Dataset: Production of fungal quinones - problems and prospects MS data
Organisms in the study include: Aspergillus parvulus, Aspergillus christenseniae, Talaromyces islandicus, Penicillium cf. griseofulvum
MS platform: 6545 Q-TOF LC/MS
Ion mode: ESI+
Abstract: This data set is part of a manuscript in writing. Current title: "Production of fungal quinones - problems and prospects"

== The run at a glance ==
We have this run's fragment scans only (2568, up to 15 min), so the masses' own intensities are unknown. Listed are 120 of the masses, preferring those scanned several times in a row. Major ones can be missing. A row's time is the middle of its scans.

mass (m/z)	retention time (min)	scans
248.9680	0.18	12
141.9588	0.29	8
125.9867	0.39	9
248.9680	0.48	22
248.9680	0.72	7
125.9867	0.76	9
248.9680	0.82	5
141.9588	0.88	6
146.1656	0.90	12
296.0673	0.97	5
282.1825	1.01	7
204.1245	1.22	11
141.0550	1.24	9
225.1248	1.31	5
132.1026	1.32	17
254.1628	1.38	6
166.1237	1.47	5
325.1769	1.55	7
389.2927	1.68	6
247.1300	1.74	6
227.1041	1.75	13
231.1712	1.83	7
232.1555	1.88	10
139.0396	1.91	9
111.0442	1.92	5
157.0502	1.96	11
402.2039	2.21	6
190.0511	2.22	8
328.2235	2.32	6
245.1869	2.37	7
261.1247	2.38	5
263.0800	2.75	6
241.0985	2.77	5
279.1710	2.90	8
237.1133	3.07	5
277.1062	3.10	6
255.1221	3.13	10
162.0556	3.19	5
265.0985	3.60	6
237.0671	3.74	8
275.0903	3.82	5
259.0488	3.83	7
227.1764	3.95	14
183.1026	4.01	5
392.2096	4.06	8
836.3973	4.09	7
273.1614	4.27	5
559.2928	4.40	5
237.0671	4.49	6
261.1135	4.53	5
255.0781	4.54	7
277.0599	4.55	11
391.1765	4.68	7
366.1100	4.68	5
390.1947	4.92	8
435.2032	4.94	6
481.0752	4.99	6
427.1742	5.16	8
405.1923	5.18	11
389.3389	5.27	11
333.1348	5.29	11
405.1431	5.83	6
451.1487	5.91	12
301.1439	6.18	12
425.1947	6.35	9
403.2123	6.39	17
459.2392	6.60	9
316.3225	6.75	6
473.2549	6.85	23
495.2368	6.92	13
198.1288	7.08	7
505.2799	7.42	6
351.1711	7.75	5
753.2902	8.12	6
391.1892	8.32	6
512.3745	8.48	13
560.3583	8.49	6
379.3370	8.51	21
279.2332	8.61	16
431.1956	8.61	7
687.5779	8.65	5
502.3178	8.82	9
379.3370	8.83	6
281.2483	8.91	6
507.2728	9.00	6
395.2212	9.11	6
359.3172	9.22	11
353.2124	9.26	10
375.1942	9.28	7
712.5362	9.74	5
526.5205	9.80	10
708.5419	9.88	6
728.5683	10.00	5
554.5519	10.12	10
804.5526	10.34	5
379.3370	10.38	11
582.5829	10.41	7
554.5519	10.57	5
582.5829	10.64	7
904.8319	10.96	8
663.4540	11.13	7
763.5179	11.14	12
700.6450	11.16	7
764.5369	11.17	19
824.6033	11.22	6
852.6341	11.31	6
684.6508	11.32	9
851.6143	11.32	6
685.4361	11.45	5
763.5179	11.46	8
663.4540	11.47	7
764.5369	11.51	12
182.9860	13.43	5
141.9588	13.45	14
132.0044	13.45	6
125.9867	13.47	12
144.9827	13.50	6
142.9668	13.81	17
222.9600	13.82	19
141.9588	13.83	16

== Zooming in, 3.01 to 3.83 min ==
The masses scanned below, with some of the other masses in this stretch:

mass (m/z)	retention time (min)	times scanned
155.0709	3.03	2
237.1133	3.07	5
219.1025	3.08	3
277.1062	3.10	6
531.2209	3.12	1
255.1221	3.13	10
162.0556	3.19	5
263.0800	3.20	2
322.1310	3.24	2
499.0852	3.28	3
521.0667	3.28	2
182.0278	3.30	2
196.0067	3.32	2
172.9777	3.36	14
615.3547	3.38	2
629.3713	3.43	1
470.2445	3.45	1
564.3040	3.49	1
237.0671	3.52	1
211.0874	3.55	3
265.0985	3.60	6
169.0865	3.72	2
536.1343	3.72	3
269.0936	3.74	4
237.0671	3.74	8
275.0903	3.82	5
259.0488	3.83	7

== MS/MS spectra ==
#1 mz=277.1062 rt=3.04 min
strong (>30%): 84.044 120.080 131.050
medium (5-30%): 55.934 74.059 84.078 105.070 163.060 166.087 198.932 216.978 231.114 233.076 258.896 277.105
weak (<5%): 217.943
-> Formula candidates: C11H21N2O2S2+ 0.08. Low-mass fragments fit 166.087 C9H12NO2+, 120.080 C8H10N+, 105.070 C8H9+, 74.059 C3H8NO+. Commonly read as 120.080 (phenylalanine immonium), though other structures fit.

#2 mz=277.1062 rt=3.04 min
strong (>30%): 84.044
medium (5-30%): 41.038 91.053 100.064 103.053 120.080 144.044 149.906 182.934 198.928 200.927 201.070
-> Low-mass fragments fit 120.080 C8H10N+, 103.053 C8H7+, 84.044 C4H6NO+, 41.038 C3H5+. Commonly read as 84.044 (glutamate or glutamine fragment), though other structures fit.

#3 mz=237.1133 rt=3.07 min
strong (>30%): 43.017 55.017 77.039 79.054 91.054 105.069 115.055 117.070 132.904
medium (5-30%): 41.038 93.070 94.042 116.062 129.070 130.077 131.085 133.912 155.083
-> Likely formula C13H16O4 ([M+H]+, ion C13H17O4+). (p = 0.87).
Peak assignments:
41.038 C3H5+ (loss of C10H12O4)
43.017 C2H3O+ (loss of C11H14O3)
55.017 C3H3O+ (loss of C10H14O3)
77.039 C6H5+ (loss of C7H12O4)
79.054 C6H7+ (loss of C7H10O4)
91.054 C7H7+ (loss of C6H10O4)
93.070 C7H9+ (loss of C6H8O4)
94.042 C6H6O+•
105.069 C8H9+ (loss of C5H8O4)
115.055 C9H7+ (loss of C4H10O4)
116.062 C9H8+•
117.070 C9H9+ (loss of C4H8O4)
129.070 C10H9+ (loss of C3H8O4)
130.077 C10H10+•
131.085 C10H11+ (loss of C3H6O4)

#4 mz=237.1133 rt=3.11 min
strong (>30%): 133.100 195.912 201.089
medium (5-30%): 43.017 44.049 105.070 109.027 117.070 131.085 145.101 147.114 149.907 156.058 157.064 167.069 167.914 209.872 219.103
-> Likely formula C13H16O4 ([M+H]+, ion C13H17O4+). (p = 0.75).
Peak assignments:
43.017 C2H3O+ (loss of C11H14O3)
105.070 C8H9+ (loss of C5H8O4)
109.027 C6H5O2+ (loss of C7H12O2)
117.070 C9H9+ (loss of C4H8O4)
131.085 C10H11+ (loss of C3H6O4)
133.100 C10H13+ (loss of C3H4O4)
145.101 C11H13+ (loss of C2H4O4)
157.064 C11H9O+
167.069 C9H11O3+ (loss of C4H6O)
201.089 C13H13O2+ (loss of 2 H2O)

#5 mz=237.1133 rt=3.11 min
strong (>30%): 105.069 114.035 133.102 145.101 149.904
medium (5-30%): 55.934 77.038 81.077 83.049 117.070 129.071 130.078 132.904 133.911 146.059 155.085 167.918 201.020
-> Likely formula C13H16O4 ([M+H]+, ion C13H17O4+). (p = 0.73).
Peak assignments:
77.038 C6H5+ (loss of C7H12O4)
83.049 C5H7O+ (loss of C8H10O3)
105.069 C8H9+ (loss of C5H8O4)
117.070 C9H9+ (loss of C4H8O4)
129.071 C10H9+ (loss of C3H8O4)
130.078 C10H10+•
145.101 C11H13+ (loss of C2H4O4)
155.085 C12H11+
Chance of each structure for C13H16O4 [M+H]+:
2-methyl-3-[(4-methylphenyl)methyl]butanedioic acid, Cc1ccc(CC(C(=O)O)C(C)C(=O)O)cc1, p=7%
2-methyl-3-[(3-methylphenyl)methyl]butanedioic acid, Cc1cccc(CC(C(=O)O)C(C)C(=O)O)c1, p=3%
something else, p=90%

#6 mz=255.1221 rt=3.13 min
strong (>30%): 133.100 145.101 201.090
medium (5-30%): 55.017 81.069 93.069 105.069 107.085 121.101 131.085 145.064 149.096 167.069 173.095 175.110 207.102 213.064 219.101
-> Formula candidates: C13H19O5+ 0.81. If right, neutral C13H18O5, [M+H]+. Assuming C13H19O5+: assigned product ions: 219.101 C13H15O3+, 207.102 C12H15O3+, 201.090 C13H13O2+, 175.110 C12H15O+, 173.095 C12H13O+, 167.069 C9H11O3+, 149.096 C10H13O+, 145.101 C11H13+, 145.064 C10H9O+, 133.100 C10H13+, 131.085 C10H11+, 121.101 C9H13+, 107.085 C8H11+, 105.069 C8H9+, 93.069 C7H9+, 81.069 C6H9+, 55.017 C3H3O+.

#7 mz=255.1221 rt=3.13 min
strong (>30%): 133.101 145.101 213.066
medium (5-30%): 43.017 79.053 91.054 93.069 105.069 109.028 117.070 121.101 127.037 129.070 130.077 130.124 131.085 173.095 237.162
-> Neutral losses: C6H10O5 to 93.069. Low-mass fragments fit 145.101 C11H13+, 133.101 C10H13+, 131.085 C10H11+, 129.070 C10H9+, 121.101 C9H13+, 117.070 C9H9+, 105.069 C8H9+, 91.054 C7H7+, 43.017 C2H3O+. Commonly read as 91.054 (benzyl or tropylium), though other structures fit.

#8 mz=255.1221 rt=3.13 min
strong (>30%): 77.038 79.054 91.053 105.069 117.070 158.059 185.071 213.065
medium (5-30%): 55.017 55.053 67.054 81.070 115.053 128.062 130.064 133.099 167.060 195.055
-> Likely formula C13H18O5 ([M+H]+, ion C13H19O5+). A better scan would help confirm this. (p = 0.92).
Peak assignments:
55.017 C3H3O+
55.053 C4H7+
67.054 C5H7+ (loss of C8H12O5)
77.038 C6H5+ (loss of C7H14O5)
79.054 C6H7+ (loss of C7H12O5)
81.070 C6H9+ (loss of C7H10O5)
91.053 C7H7+ (loss of C6H12O5)
105.069 C8H9+ (loss of C5H10O5)
115.053 C9H7+
117.070 C9H9+ (loss of C4H10O5)
128.062 C10H8+•

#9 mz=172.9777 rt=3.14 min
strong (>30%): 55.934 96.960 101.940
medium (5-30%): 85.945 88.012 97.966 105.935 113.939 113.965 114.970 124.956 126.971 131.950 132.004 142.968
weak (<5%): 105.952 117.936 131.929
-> Likely inorganic or metal-containing ion. (p = 0.80)

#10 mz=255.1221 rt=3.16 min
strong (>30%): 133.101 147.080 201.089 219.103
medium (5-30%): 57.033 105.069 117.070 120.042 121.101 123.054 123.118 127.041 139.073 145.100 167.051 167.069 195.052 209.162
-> Neutral losses: 3 H2O to 201.089. Low-mass fragments fit 133.101 C10H13+, 123.118 C9H15+, 121.101 C9H13+, 117.070 C9H9+, 57.033 C3H5O+.

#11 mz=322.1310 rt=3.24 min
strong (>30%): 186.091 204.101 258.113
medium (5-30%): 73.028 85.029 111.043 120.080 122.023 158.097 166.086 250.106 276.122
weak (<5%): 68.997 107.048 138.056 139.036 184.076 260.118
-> Likely formula C16H19NO6 ([M+H]+, ion C16H20NO6+). (p = 0.92). Class: Carboxylic acids and derivatives.
Peak assignments:
73.028 C3H5O2+
85.029 C4H5O2+
111.043 C6H7O2+
120.080 C8H10N+
122.023 C6H4NO2+
158.097 C11H12N+ (loss of C5H8O6)
166.086 C9H12NO2+ (loss of C7H8O4)
186.091 C12H12NO+ (loss of C4H8O5)
204.101 C12H14NO2+ (loss of C4H6O4)
250.106 C13H16NO4+ (loss of C3H4O2)
258.113 C15H16NO3+ (loss of CH2O2 + H2O)
276.122 C15H18NO4+ (loss of CH2O2)

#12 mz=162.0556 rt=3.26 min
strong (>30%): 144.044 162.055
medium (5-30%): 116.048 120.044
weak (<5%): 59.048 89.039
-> Likely formula C9H7NO2 ([M+H]+, ion C9H8NO2+). (p = 0.96).
Peak assignments:
116.048 C8H6N+ (loss of CH2O2)
120.044 C7H6NO+ (loss of C2H2O)
144.044 C9H6NO+ (loss of H2O)
162.055 precursor
Chance of each structure for C9H7NO2 [M+H]+:
2,4-Quinolinediol, Oc1cc(O)c2ccccc2n1, p=21%
2,8-Quinolinediol, O=c1ccc2cccc(O)c2[nH]1, p=6%
quinoline-2,6-diol, Oc1ccc2nc(O)ccc2c1, p=4%
7-hydroxy-1H-quinolin-2-one, O=c1ccc2ccc(O)cc2[nH]1, p=4%
something else, p=65%

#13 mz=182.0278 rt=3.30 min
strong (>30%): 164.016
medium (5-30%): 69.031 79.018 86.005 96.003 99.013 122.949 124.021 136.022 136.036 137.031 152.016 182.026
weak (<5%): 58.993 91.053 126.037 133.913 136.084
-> Likely formula C8H7NO2S ([M+H]+, ion C8H8NO2S+). (p = 0.84).
Peak assignments:
79.018 C5H3O+ (loss of C3H5NOS)
86.005 C3H4NS+ (loss of C5H4O2)
91.053 C7H7+ (loss of CHNO2S)
124.021 C6H6NS+ (loss of C2H2O2)
126.037 C6H8NS+ (loss of C2O2)
136.022 C7H6NS+ (loss of CH2O2)
152.016 C7H6NOS+ (loss of CH2O)
164.016 C8H6NOS+ (loss of H2O)
182.026 precursor
Chance of each structure for C8H7NO2S [M+H]+:
OCc1ccc(-c2nccs2)o1 (in silico), p=21%
something else, p=79%

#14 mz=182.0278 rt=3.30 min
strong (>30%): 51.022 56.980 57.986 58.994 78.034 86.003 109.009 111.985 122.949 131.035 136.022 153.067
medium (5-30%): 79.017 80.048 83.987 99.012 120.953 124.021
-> Likely formula C8H7NO2S ([M+H]+, ion C8H8NO2S+). (p = 0.85).
Peak assignments:
51.022 C4H3+ (loss of C4H5NO2S)
56.980 C2HS+ (loss of C6H7NO2)
58.994 C2H3S+ (loss of C6H5NO2)
78.034 C5H4N+ (loss of C3H4O2S)
79.017 C5H3O+ (loss of C3H5NOS)
109.009 C6H5S+ (loss of C2H3NO2)
111.985 C4H2NOS+ (loss of C4H6O)
124.021 C6H6NS+ (loss of C2H2O2)
136.022 C7H6NS+ (loss of CH2O2)
Chance of each structure for C8H7NO2S [M+H]+:
[5-(1,2-thiazol-3-yl)furan-2-yl]methanol, OCc1ccc(-c2ccsn2)o1, p=10%
2,7-dihydroxy-6-methylbenzothiazole, Cc1ccc2nc(O)sc2c1O, p=9%
2,3-dihydrofuran-5-yl(1,3-thiazol-5-yl)methanone, O=C(C1=CCCO1)c1cncs1, p=5%
something else, p=76%

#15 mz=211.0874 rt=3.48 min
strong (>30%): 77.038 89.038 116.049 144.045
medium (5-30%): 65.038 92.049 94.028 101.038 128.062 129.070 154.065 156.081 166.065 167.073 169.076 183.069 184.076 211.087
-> Likely formula C13H10N2O ([M+H]+, ion C13H11N2O+). (p = 0.99). Class: Quinolines and derivatives.
Peak assignments:
65.038 C5H5+ (loss of C8H6N2O)
77.038 C6H5+ (loss of C7H6N2O)
89.038 C7H5+ (loss of C6H6N2O)
92.049 C6H6N+ (loss of C7H5NO)
94.028 C5H4NO+ (loss of C8H7N)
101.038 C8H5+ (loss of C5H6N2O)
116.049 C8H6N+ (loss of C5H5NO)
128.062 C10H8+•
129.070 C10H9+ (loss of C3H2N2O)
144.045 C9H6NO+ (loss of C4H5N)
154.065 C11H8N+ (loss of C2H3NO)
156.081 C11H10N+ (loss of C2HNO)
166.065 C12H8N+ (loss of CH3NO)
167.073 C12H9N+•
169.076 C11H9N2+ (loss of C2H2O)
184.076 C12H10NO+ (loss of HCN)
211.087 precursor
Chance of each structure for C13H10N2O [M+H]+:
Penicinoline E, O=c1cc(-c2ccc[nH]2)[nH]c2ccccc12, p=41%
O=c1c(-c2ccc[nH]2)c[nH]c2ccccc12 (in silico), p=4%
something else, p=55%

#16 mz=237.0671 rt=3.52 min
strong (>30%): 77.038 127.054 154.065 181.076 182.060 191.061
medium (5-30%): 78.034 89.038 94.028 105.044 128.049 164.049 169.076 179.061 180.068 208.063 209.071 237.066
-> Likely formula C14H8N2O2 ([M+H]+, ion C14H9N2O2+). (p = 0.99).
Peak assignments:
77.038 C6H5+ (loss of C8H4N2O2)
78.034 C5H4N+ (loss of C9H5NO2)
89.038 C7H5+ (loss of C7H4N2O2)
94.028 C5H4NO+ (loss of C9H5NO)
105.044 C6H5N2+ (loss of C8H4O2)
127.054 C10H7+ (loss of C4H2N2O2)
128.049 C9H6N+ (loss of C5H3NO2)
154.065 C11H8N+ (loss of C3HNO2)
179.061 C12H7N2+ (loss of C2H2O2)
181.076 C12H9N2+ (loss of C2O2)
182.060 C12H8NO+ (loss of C2HNO)
191.061 C13H7N2+ (loss of CH2O2)
209.071 C13H9N2O+ (loss of CO)
237.066 precursor
Chance of each structure for C14H8N2O2 [M+H]+:
Quinolactacide, O=C1c2c([nH]c3ccccc3c2=O)-c2cccn21, p=48%
1-hydroxy-9-oxo-10H-acridine-4-carbonitrile, N#Cc1ccc(O)c2c(=O)c3ccccc3[nH]c12, p=3%
something else, p=49%

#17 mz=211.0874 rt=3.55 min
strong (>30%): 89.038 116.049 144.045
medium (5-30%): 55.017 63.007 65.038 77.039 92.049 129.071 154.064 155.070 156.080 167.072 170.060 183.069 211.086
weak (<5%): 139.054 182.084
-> Likely formula C13H10N2O ([M+H]+, ion C13H11N2O+). (p = 0.98). Class: Quinolines and derivatives.
Peak assignments:
55.017 C3H3O+ (loss of C10H8N2)
65.038 C5H5+ (loss of C8H6N2O)
77.039 C6H5+ (loss of C7H6N2O)
89.038 C7H5+ (loss of C6H6N2O)
92.049 C6H6N+ (loss of C7H5NO)
116.049 C8H6N+ (loss of C5H5NO)
129.071 C10H9+ (loss of C3H2N2O)
139.054 C11H7+ (loss of C2H4N2O)
144.045 C9H6NO+ (loss of C4H5N)
154.064 C11H8N+ (loss of C2H3NO)
156.080 C11H10N+ (loss of C2HNO)
170.060 C11H8NO+ (loss of C2H3N)
211.086 precursor
Chance of each structure for C13H10N2O [M+H]+:
Penicinoline E, O=c1cc(-c2ccc[nH]2)[nH]c2ccccc12, p=41%
O=c1c(-c2ccc[nH]2)c[nH]c2ccccc12 (in silico), p=4%
something else, p=55%

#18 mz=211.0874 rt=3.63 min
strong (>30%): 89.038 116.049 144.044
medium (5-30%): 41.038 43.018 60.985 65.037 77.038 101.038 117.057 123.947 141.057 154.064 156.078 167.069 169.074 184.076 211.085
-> Likely formula C13H10N2O ([M+H]+, ion C13H11N2O+). (p = 0.96). Class: Quinolines and derivatives.
Peak assignments:
41.038 C3H5+ (loss of C10H6N2O)
43.018 C2H3O+ (loss of C11H8N2)
77.038 C6H5+ (loss of C7H6N2O)
89.038 C7H5+ (loss of C6H6N2O)
101.038 C8H5+ (loss of C5H6N2O)
116.049 C8H6N+ (loss of C5H5NO)
117.057 C8H7N+•
144.044 C9H6NO+ (loss of C4H5N)
154.064 C11H8N+ (loss of C2H3NO)
184.076 C12H10NO+ (loss of HCN)
211.085 precursor
Chance of each structure for C13H10N2O [M+H]+:
Penicinoline E, O=c1cc(-c2ccc[nH]2)[nH]c2ccccc12, p=41%
O=c1c(-c2ccc[nH]2)c[nH]c2ccccc12 (in silico), p=4%
something else, p=55%

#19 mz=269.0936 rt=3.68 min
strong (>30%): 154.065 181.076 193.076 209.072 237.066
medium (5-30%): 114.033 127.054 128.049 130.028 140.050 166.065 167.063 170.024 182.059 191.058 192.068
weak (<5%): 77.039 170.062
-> Likely formula C15H12N2O3 ([M+H]+, ion C15H13N2O3+). (p = 0.99). Class: Isoquinolines and derivatives.
Peak assignments:
77.039 C6H5+ (loss of C9H8N2O3)
127.054 C10H7+ (loss of C5H6N2O3)
128.049 C9H6N+ (loss of C6H7NO3)
140.050 C10H6N+ (loss of C5H7NO3)
154.065 C11H8N+ (loss of C4H5NO3)
166.065 C12H8N+ (loss of C3H5NO3)
181.076 C12H9N2+ (loss of C3H4O3)
182.059 C12H8NO+ (loss of C3H5NO2)
192.068 C13H8N2+•
193.076 C13H9N2+ (loss of C2H4O3)
209.072 C13H9N2O+ (loss of C2H4O2)
237.066 C14H9N2O2+ (loss of CH4O)
Chance of each structure for C15H12N2O3 [M+H]+:
COC(=O)c1[nH]c(=O)c2ccccc2c1-c1ccc[nH]1, p=33%
methyl 4-oxo-2-(1H-pyrrol-2-yl)-1H-quinoline-3-carboxylate, COC(=O)c1c(-c2ccc[nH]2)[nH]c2ccccc2c1=O, p=7%
something else, p=60%

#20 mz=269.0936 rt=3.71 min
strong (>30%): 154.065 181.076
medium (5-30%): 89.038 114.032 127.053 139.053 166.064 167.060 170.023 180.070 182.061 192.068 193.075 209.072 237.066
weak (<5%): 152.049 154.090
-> Likely formula C15H12N2O3 ([M+H]+, ion C15H13N2O3+). (p = 0.98). Class: Isoquinolines and derivatives.
Peak assignments:
89.038 C7H5+ (loss of C8H8N2O3)
127.053 C10H7+ (loss of C5H6N2O3)
139.053 C11H7+ (loss of C4H6N2O3)
154.065 C11H8N+ (loss of C4H5NO3)
166.064 C12H8N+ (loss of C3H5NO3)
167.060 C11H7N2+ (loss of C4H6O3)
181.076 C12H9N2+ (loss of C3H4O3)
182.061 C12H8NO+ (loss of C3H5NO2)
193.075 C13H9N2+ (loss of C2H4O3)
209.072 C13H9N2O+ (loss of C2H4O2)
237.066 C14H9N2O2+ (loss of CH4O)
Chance of each structure for C15H12N2O3 [M+H]+:
COC(=O)c1[nH]c(=O)c2ccccc2c1-c1ccc[nH]1, p=33%
methyl 4-oxo-2-(1H-pyrrol-2-yl)-1H-quinoline-3-carboxylate, COC(=O)c1c(-c2ccc[nH]2)[nH]c2ccccc2c1=O, p=7%
something else, p=60%

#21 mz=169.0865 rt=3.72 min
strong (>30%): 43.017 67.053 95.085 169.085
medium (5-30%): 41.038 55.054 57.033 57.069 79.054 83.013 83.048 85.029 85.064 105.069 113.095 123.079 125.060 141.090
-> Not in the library, but it fragments like 4-hydroxy-3,5,6-trimethyl-2H-pyran-2-one (Cc1oc(=O)c(C)c(O)c1C) offset by +14.0157 = +CH2. So [M+H]+ of C9H12O3. Most simply one more CH2 (methylated form or homolog), position undetermined. The link is tentative.
Peak assignments:
41.038 C3H5+ (loss of C6H8O3)
43.017 C2H3O+ (loss of C7H10O2)
55.054 C4H7+ (loss of C5H6O3)
57.033 C3H5O+ (loss of C6H8O2)
57.069 C4H9+ (loss of C5H4O3)
67.053 C5H7+ (loss of C4H6O3)
79.054 C6H7+ (loss of C3H6O3)
83.013 C4H3O2+ (loss of C5H10O)
83.048 C5H7O+ (loss of C4H6O2)
85.064 C5H9O+ (loss of C4H4O2)
95.085 C7H11+ (loss of C2H2O3)
105.069 C8H9+ (loss of CH2O2 + H2O)
113.095 C7H13O+ (loss of C2O2)
123.079 C8H11O+ (loss of CH2O2)
141.090 C8H13O2+ (loss of CO)
169.085 precursor

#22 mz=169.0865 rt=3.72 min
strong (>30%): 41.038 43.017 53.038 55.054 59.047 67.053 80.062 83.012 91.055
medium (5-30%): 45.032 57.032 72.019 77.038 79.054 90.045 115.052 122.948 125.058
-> Likely formula C9H12O3 ([M+H]+, ion C9H13O3+). (p = 0.96).
Peak assignments:
41.038 C3H5+ (loss of C6H8O3)
43.017 C2H3O+ (loss of C7H10O2)
45.032 C2H5O+ (loss of C7H8O2)
53.038 C4H5+ (loss of C5H8O3)
55.054 C4H7+ (loss of C5H6O3)
57.032 C3H5O+ (loss of C6H8O2)
67.053 C5H7+ (loss of C4H6O3)
77.038 C6H5+ (loss of C3H8O3)
79.054 C6H7+ (loss of C3H6O3)
83.012 C4H3O2+ (loss of C5H10O)
90.045 C7H6+•
91.055 C7H7+ (loss of C2H6O3)
125.058 C7H9O2+ (loss of C2H4O)

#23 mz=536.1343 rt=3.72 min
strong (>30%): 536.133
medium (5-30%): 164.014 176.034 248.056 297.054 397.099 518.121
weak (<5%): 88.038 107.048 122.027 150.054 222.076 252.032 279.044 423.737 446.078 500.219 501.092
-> Likely formula C23H25N3O10S ([M+H]+, ion C23H26N3O10S+). (p = 0.73).
Peak assignments:
88.038 C3H6NO2+
107.048 C7H7O+
122.027 C3H8NO2S+
150.054 C8H8NO2+
176.034 C9H6NO3+
222.076 C11H12NO4+
446.078 C23H16N3O5S+
501.092 C23H21N2O9S+ (loss of H2O + NH3)
518.121 C23H24N3O9S+ (loss of H2O)
536.133 precursor

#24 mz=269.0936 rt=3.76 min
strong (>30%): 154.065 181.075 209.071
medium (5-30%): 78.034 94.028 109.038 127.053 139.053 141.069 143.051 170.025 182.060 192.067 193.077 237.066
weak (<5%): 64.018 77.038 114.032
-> Likely formula C15H12N2O3 ([M+H]+, ion C15H13N2O3+). (p = 0.96). Class: Isoquinolines and derivatives.
Peak assignments:
64.018 C4H2N+
77.038 C6H5+ (loss of C9H8N2O3)
78.034 C5H4N+ (loss of C10H9NO3)
94.028 C5H4NO+ (loss of C10H9NO2)
127.053 C10H7+ (loss of C5H6N2O3)
139.053 C11H7+ (loss of C4H6N2O3)
141.069 C11H9+ (loss of C4H4N2O3)
154.065 C11H8N+ (loss of C4H5NO3)
181.075 C12H9N2+ (loss of C3H4O3)
182.060 C12H8NO+ (loss of C3H5NO2)
192.067 C13H8N2+•
209.071 C13H9N2O+ (loss of C2H4O2)
237.066 C14H9N2O2+ (loss of CH4O)
Chance of each structure for C15H12N2O3 [M+H]+:
COC(=O)c1[nH]c(=O)c2ccccc2c1-c1ccc[nH]1, p=32%
methyl 4-oxo-2-(1H-pyrrol-2-yl)-1H-quinoline-3-carboxylate, COC(=O)c1c(-c2ccc[nH]2)[nH]c2ccccc2c1=O, p=7%
something else, p=61%

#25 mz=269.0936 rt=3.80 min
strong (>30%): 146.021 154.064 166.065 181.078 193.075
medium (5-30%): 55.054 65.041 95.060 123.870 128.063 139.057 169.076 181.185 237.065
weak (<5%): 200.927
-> Likely formula C15H12N2O3 ([M+H]+, ion C15H13N2O3+). (p = 0.94). Class: Isoquinolines and derivatives.
Peak assignments:
55.054 C4H7+
95.060 C5H7N2+ (loss of C10H6O3)
154.064 C11H8N+ (loss of C4H5NO3)
166.065 C12H8N+ (loss of C3H5NO3)
169.076 C11H9N2+ (loss of C4H4O3)
193.075 C13H9N2+ (loss of C2H4O3)
237.065 C14H9N2O2+ (loss of CH4O)
Chance of each structure for C15H12N2O3 [M+H]+:
COC(=O)c1[nH]c(=O)c2ccccc2c1-c1ccc[nH]1, p=31%
methyl 4-oxo-2-(1H-pyrrol-2-yl)-1H-quinoline-3-carboxylate, COC(=O)c1c(-c2ccc[nH]2)[nH]c2ccccc2c1=O, p=7%
something else, p=62%

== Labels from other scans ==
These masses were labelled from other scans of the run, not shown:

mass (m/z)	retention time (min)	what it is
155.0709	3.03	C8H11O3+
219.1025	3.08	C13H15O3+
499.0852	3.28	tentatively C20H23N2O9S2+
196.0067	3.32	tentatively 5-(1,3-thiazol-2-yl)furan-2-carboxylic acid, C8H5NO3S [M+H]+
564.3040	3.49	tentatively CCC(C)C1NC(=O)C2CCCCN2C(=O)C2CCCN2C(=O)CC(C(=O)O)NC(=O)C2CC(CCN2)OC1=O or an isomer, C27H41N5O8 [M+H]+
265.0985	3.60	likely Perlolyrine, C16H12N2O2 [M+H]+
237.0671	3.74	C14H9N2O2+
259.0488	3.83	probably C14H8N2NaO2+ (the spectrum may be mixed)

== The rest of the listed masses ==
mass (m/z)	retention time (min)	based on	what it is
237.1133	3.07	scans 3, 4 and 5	probably C13H16O4 [M+H]+
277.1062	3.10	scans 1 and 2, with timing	probably [M+Na]+ of the molecule that gives 255.1221 (C13H18O5)
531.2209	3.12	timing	probably [2M+Na]+ of the molecule that gives 255.1221 (C13H18O5)
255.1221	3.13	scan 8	probably C13H18O5 [M+H]+
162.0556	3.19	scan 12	probably C9H7NO2 [M+H]+
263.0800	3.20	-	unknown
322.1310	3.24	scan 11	probably C16H19NO6 [M+H]+
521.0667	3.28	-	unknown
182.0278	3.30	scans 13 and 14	probably C8H7NO2S [M+H]+
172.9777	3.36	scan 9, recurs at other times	probably an inorganic or metal-containing ion (perhaps background, or a peak's tail)
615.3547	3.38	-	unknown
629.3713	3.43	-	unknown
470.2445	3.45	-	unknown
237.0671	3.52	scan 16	probably C14H8N2O2 [M+H]+
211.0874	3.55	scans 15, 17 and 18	probably C13H10N2O [M+H]+
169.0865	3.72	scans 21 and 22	probably C9H12O3 [M+H]+
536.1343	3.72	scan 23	probably C23H25N3O10S [M+H]+
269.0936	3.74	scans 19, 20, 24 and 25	probably C15H12N2O3 [M+H]+
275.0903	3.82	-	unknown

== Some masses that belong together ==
- At 3.13 min, 3 masses probably come from one molecule, C13H18O5: 255.1221 [M+H]+, 277.1062 [M+Na]+ and 531.2209 [2M+Na]+.